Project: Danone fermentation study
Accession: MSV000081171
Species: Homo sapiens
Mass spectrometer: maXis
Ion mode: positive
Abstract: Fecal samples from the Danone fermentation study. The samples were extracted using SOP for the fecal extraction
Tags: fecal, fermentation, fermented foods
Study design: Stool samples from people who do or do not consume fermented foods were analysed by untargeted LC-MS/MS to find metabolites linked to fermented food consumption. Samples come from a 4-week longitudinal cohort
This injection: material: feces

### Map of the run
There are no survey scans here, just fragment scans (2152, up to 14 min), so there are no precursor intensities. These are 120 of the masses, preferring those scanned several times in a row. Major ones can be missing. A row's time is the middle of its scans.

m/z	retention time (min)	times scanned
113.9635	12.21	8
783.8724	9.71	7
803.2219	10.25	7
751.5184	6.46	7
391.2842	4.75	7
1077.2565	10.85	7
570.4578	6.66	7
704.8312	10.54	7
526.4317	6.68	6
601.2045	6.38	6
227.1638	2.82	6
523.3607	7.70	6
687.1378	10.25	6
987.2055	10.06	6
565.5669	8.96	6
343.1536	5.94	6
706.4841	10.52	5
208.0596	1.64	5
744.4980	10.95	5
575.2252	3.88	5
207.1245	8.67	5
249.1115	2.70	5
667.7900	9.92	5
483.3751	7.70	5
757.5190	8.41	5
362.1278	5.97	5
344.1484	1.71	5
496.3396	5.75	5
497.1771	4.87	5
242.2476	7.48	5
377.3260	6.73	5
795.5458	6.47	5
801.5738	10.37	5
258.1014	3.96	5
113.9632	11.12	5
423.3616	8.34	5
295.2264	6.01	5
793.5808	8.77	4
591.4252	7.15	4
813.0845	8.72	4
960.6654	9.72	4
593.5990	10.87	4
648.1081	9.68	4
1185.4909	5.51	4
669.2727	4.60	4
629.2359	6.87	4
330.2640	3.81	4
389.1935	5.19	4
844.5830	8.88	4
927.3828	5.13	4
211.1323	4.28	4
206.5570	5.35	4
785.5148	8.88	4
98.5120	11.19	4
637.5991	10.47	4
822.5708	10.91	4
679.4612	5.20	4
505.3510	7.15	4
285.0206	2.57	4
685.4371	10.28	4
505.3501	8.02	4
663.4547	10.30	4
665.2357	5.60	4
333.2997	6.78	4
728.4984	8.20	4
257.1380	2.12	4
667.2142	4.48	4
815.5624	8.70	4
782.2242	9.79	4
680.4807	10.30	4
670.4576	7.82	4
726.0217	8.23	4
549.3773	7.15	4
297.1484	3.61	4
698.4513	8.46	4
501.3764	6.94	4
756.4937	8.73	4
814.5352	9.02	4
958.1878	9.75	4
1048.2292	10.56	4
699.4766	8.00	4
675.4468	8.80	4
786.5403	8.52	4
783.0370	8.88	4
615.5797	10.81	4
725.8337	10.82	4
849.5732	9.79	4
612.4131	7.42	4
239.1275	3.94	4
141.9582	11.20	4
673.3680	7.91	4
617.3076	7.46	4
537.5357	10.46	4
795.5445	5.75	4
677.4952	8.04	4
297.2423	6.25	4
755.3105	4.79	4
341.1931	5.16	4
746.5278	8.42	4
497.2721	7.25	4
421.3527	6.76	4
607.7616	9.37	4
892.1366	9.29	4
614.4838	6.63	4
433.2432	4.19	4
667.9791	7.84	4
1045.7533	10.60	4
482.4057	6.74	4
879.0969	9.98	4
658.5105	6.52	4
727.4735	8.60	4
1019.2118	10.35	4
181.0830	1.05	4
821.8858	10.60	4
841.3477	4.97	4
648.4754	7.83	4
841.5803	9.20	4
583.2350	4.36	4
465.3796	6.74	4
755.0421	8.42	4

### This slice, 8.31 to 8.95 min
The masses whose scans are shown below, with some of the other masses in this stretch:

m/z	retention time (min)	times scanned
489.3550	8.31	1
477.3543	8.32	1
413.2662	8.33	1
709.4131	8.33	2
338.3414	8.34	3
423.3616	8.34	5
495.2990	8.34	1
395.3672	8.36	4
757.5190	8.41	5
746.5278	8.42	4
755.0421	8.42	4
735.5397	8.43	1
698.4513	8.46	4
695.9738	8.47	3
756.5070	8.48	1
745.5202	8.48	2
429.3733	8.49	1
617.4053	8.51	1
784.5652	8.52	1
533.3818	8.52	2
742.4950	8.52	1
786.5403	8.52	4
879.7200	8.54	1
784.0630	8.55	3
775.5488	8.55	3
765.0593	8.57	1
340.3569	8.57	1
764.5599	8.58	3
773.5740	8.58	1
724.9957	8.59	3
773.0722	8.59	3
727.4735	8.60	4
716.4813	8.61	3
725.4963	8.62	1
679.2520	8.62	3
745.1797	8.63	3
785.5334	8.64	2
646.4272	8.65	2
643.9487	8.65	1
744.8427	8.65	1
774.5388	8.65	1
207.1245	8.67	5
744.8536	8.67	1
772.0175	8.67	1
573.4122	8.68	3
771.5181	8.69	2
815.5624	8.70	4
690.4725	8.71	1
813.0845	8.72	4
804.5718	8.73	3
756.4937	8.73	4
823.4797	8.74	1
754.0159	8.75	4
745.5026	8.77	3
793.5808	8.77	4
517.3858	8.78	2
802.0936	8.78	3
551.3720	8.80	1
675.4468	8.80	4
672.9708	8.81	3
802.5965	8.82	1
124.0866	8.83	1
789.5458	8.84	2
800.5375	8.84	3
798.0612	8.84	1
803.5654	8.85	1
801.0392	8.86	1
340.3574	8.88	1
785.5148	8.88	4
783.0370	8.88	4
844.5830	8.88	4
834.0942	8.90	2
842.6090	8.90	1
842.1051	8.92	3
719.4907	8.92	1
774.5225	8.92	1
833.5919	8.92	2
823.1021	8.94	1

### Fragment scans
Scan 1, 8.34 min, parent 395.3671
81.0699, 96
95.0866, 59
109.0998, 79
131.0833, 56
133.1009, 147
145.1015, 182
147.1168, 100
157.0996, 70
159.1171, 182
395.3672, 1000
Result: Ion formula probably C29H47+. Confidence 0.88.
Fragment ions:
- 81.0699: C6H9+
- 109.0998: C8H13+
- 133.1009: C10H13+
- 145.1015: C11H13+
- 147.1168: C11H15+
- 157.0996: C12H13+
- 159.1171: C12H15+
- 395.3672: precursor
Ranked candidates:
- 0.19 Ikshusterol, CCC(CCC(C)C1CCC2C3C(O)C=C4CC(O)CCC4(C)C3CCC12C)C(C)C as [M+H-2H2O]+
- 0.04 Stigmast-4-ene-3,6-diol, CCC(CCC(C)C1CCC2C3CC(O)C4=CC(O)CCC4(C)C3CCC12C)C(C)C as [M+H-2H2O]+
- 0.04 CCC(CCC(C)C1CCC2C3C=CC4=CC=CCC4(C)C3CCC12C)C(C)C as [M+H]+
- 0.73 none of these

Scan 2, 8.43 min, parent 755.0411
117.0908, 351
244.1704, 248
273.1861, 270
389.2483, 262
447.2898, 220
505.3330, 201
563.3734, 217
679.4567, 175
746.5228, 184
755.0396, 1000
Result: Fragments with one fitting formula: 117.0908 C6H13O2+.

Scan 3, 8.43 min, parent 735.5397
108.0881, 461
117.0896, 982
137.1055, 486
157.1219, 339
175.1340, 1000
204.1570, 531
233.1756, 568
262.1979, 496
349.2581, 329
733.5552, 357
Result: Fragments with one fitting formula: 157.1219 C9H17O2+.

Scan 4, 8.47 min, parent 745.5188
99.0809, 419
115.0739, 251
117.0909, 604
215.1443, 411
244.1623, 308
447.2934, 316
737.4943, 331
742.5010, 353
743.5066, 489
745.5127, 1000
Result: Fragments with one fitting formula: 117.0909 C6H13O2+, 99.0809 C6H11O+.

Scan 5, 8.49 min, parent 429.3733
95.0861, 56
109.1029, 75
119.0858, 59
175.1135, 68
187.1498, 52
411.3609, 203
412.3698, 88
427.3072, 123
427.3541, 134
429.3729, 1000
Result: The ion is C29H49O2+.

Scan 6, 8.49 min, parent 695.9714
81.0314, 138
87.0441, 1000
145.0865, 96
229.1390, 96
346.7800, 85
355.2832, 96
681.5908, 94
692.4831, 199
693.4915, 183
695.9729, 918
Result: Fragments with one fitting formula: 87.0441 C4H7O2+.

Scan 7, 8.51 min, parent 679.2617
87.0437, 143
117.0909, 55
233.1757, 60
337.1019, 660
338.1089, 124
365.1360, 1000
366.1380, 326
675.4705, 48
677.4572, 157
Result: Fragments with one fitting formula: 117.0909 C6H13O2+, 87.0437 C4H7O2+.

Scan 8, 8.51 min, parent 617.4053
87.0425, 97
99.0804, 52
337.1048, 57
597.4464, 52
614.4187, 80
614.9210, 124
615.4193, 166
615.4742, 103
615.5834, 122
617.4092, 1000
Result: Fragments with one fitting formula: 99.0804 C6H11O+.

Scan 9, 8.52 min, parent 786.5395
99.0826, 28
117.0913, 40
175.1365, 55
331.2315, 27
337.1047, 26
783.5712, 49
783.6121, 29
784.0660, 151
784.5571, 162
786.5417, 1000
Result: Ion formula probably C46H77NO7P+. A better scan would help confirm this.

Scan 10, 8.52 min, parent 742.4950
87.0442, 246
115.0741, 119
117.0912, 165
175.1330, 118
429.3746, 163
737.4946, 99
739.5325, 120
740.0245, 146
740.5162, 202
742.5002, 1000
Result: Fragments with one fitting formula: 117.0912 C6H13O2+, 87.0442 C4H7O2+.

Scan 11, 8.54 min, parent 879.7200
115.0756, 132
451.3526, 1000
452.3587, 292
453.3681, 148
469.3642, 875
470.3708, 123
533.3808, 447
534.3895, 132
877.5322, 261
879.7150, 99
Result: Ion formula probably C58H96NaO4+. A better scan would help confirm this. Confidence 0.87.
Fragment ions:
- 115.0756: C6H11O2+
- 451.3526: C29H48NaO2+
- 453.3681: C29H50NaO2+
- 879.7150: precursor

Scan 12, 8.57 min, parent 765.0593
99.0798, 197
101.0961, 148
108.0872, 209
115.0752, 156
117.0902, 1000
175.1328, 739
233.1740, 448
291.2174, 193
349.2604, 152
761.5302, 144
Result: Fragments with one fitting formula: 115.0752 C6H11O2+, 101.0961 C6H13O+.

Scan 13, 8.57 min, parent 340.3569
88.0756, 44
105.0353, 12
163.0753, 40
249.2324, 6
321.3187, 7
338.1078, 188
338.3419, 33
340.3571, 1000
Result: Ion formula probably C22H46NO+.

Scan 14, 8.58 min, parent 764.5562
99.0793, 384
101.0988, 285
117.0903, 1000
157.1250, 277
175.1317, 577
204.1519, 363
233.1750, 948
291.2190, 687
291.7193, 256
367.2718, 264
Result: A weak lead: PC 36:4, C44H80NO8P, [M+H-H2O]+. A better scan would help confirm this. Confidence 0.68.
Fragment ions:
- 99.0793: C6H11O+
- 117.0903: C6H13O2+
- 175.1317: C9H19O3+
- 233.1750: C12H25O4+
- 291.2190: C18H29NO2+•
- 367.2718: C21H37NO4+•

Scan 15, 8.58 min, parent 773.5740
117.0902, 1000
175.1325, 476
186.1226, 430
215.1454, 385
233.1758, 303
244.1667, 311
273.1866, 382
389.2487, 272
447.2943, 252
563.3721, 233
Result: No confident match or formula.

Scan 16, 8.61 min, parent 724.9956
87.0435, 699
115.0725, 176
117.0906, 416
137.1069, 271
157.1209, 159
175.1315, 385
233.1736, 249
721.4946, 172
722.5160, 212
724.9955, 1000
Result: Fragments with one fitting formula: 137.1069 C8H13N2+, 87.0435 C4H7O2+.

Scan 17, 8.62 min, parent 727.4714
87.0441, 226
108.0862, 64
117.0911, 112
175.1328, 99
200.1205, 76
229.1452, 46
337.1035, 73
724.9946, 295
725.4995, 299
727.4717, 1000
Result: Fragments with one fitting formula: 117.0911 C6H13O2+, 87.0441 C4H7O2+.

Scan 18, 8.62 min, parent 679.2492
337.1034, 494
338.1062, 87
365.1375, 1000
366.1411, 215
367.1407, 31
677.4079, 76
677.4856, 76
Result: Candidate ion formulas, none certain: C35H39N2O12+, score 0.08.

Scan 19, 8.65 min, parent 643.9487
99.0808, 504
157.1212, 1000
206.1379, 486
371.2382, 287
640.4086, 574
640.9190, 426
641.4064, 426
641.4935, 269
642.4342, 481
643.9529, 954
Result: Fragments with one fitting formula: 99.0808 C6H11O+.

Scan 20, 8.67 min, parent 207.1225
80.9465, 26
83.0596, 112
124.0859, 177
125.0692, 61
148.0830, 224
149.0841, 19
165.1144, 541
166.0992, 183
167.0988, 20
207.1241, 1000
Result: The ion is C10H15N4O+. A better scan would help confirm this.

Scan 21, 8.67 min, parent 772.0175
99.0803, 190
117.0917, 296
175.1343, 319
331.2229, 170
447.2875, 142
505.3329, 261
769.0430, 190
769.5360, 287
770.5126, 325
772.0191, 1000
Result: Fragments with one fitting formula: 99.0803 C6H11O+.

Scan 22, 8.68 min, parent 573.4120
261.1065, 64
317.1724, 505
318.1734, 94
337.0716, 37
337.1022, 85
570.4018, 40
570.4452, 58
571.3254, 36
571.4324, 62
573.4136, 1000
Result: Ion formula probably C33H58NaO6+. A better scan would help confirm this. Confidence 0.76.
Fragment ions:
- 317.1724: C17H26NaO4+
- 573.4136: precursor

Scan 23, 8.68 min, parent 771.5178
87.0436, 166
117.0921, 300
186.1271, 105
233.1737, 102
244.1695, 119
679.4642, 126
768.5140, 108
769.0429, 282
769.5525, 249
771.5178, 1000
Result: Fragments with one fitting formula: 87.0436 C4H7O2+.

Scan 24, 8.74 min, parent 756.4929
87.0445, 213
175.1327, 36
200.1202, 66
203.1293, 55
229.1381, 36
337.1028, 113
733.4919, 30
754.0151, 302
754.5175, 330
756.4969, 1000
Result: Fragments with one fitting formula: 87.0445 C4H7O2+.

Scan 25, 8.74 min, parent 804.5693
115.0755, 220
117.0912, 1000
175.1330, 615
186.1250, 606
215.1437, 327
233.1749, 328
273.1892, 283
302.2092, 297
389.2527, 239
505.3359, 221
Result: Fragments with one fitting formula: 117.0912 C6H13O2+, 115.0755 C6H11O2+.

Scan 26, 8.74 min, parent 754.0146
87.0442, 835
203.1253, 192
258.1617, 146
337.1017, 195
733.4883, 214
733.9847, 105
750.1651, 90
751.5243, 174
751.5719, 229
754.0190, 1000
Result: Fragments with one fitting formula: 87.0442 C4H7O2+.

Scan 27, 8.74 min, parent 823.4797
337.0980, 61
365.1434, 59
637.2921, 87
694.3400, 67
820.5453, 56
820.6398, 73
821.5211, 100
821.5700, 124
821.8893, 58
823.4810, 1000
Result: Ion formula probably C42H72NaO14+. A better scan would help confirm this.

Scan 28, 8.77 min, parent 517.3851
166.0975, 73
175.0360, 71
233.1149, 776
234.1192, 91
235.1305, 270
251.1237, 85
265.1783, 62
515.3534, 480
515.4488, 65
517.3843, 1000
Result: C30H54NaO5+; most likely C30H54O5 as [M+Na]+. No structure assigned. A better scan would help confirm this. Confidence 0.78.
Fragment ions:
- 175.0360: C8H8NaO3+
- 233.1149: C12H18NaO3+
- 235.1305: C12H20NaO3+
- 251.1237: C12H20NaO4+
- 265.1783: C16H25O3+
- 517.3843: precursor

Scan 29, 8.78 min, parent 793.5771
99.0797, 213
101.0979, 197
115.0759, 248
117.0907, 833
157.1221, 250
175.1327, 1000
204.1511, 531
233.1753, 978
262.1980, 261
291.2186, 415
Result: Fragments with one fitting formula: 157.1221 C9H17O2+, 117.0907 C6H13O2+.

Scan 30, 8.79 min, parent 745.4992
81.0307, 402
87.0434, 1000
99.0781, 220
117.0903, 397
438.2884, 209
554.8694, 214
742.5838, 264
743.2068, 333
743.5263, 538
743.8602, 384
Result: Fragments with one fitting formula: 87.0434 C4H7O2+.

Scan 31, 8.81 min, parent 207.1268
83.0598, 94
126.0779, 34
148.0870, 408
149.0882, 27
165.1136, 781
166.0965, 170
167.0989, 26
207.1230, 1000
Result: Unknown.

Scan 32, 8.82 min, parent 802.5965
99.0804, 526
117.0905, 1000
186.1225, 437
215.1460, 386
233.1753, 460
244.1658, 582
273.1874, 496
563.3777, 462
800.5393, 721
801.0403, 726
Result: Fragments with one fitting formula: 99.0804 C6H11O+.

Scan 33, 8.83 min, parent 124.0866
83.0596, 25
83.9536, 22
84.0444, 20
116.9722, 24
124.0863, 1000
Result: Ion formula probably C6H10N3+.

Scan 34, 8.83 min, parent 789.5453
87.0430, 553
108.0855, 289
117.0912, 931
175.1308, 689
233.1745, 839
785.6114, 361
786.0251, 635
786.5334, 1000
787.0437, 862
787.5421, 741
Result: Fragments with one fitting formula: 117.0912 C6H13O2+, 87.0430 C4H7O2+.

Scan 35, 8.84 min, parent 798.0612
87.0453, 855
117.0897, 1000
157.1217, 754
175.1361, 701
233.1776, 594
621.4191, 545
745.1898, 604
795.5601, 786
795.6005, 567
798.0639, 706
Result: No annotation.

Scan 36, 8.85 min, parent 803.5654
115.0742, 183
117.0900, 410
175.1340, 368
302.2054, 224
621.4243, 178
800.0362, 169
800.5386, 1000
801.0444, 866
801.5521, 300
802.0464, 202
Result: Unknown.

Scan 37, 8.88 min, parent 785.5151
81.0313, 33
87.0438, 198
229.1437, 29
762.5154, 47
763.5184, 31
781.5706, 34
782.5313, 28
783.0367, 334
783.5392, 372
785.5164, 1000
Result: Fragments with one fitting formula: 87.0438 C4H7O2+.

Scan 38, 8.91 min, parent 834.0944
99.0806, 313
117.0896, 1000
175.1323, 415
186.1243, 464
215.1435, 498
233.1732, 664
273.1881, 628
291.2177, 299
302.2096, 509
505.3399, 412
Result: Fragments with one fitting formula: 99.0806 C6H11O+.

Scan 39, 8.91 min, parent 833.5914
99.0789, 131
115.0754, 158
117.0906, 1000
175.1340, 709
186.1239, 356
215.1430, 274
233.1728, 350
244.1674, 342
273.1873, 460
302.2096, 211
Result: Fragments with one fitting formula: 117.0906 C6H13O2+, 115.0754 C6H11O2+.

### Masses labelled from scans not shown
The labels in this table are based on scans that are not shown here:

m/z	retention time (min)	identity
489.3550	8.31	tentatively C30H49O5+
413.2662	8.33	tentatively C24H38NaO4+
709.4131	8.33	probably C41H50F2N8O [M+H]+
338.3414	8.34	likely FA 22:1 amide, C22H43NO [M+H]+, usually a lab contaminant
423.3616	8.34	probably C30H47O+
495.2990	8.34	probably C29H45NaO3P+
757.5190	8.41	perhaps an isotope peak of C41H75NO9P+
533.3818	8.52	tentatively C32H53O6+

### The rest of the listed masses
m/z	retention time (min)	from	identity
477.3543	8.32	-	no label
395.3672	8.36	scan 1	tentatively C29H47+
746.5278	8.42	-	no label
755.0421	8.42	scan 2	no label
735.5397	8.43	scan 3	no label
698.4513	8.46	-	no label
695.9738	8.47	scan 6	no label
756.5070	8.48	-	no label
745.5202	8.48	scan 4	no label
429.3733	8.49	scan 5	probably C29H49O2+
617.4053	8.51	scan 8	no label
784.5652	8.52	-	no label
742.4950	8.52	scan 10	no label
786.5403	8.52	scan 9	tentatively C46H77NO7P+
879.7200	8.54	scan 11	tentatively C58H96NaO4+
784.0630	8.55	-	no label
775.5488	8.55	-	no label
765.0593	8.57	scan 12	no label
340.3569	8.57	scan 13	tentatively C22H46NO+
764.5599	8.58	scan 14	tentatively PC 36:4, C44H80NO8P [M+H-H2O]+
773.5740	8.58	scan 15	no label
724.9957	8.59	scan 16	no label
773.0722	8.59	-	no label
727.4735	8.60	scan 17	no label
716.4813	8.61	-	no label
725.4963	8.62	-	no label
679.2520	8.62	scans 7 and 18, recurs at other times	no label (perhaps background, or a peak's tail)
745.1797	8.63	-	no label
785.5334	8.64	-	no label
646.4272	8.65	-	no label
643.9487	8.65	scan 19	no label
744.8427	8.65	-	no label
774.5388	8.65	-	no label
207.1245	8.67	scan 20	probably C10H15N4O+
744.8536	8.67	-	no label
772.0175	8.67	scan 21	no label
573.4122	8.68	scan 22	tentatively C33H58NaO6+
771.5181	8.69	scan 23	no label
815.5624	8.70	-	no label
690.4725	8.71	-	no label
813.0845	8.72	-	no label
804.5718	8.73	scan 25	no label
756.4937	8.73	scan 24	no label
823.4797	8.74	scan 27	tentatively C42H72NaO14+
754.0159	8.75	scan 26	no label
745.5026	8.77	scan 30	no label
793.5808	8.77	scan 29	no label
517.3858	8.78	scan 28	probably C30H54O5 [M+Na]+
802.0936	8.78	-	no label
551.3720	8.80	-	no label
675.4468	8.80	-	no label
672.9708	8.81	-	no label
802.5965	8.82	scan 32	no label
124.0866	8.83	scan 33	tentatively C6H10N3+
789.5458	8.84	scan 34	no label
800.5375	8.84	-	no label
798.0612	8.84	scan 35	no label
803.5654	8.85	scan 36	no label
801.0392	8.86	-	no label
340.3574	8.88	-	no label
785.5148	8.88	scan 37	no label
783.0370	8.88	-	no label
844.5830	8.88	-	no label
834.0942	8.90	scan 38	no label
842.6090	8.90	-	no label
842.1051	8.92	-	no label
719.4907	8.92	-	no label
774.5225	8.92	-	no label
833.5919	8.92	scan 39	no label
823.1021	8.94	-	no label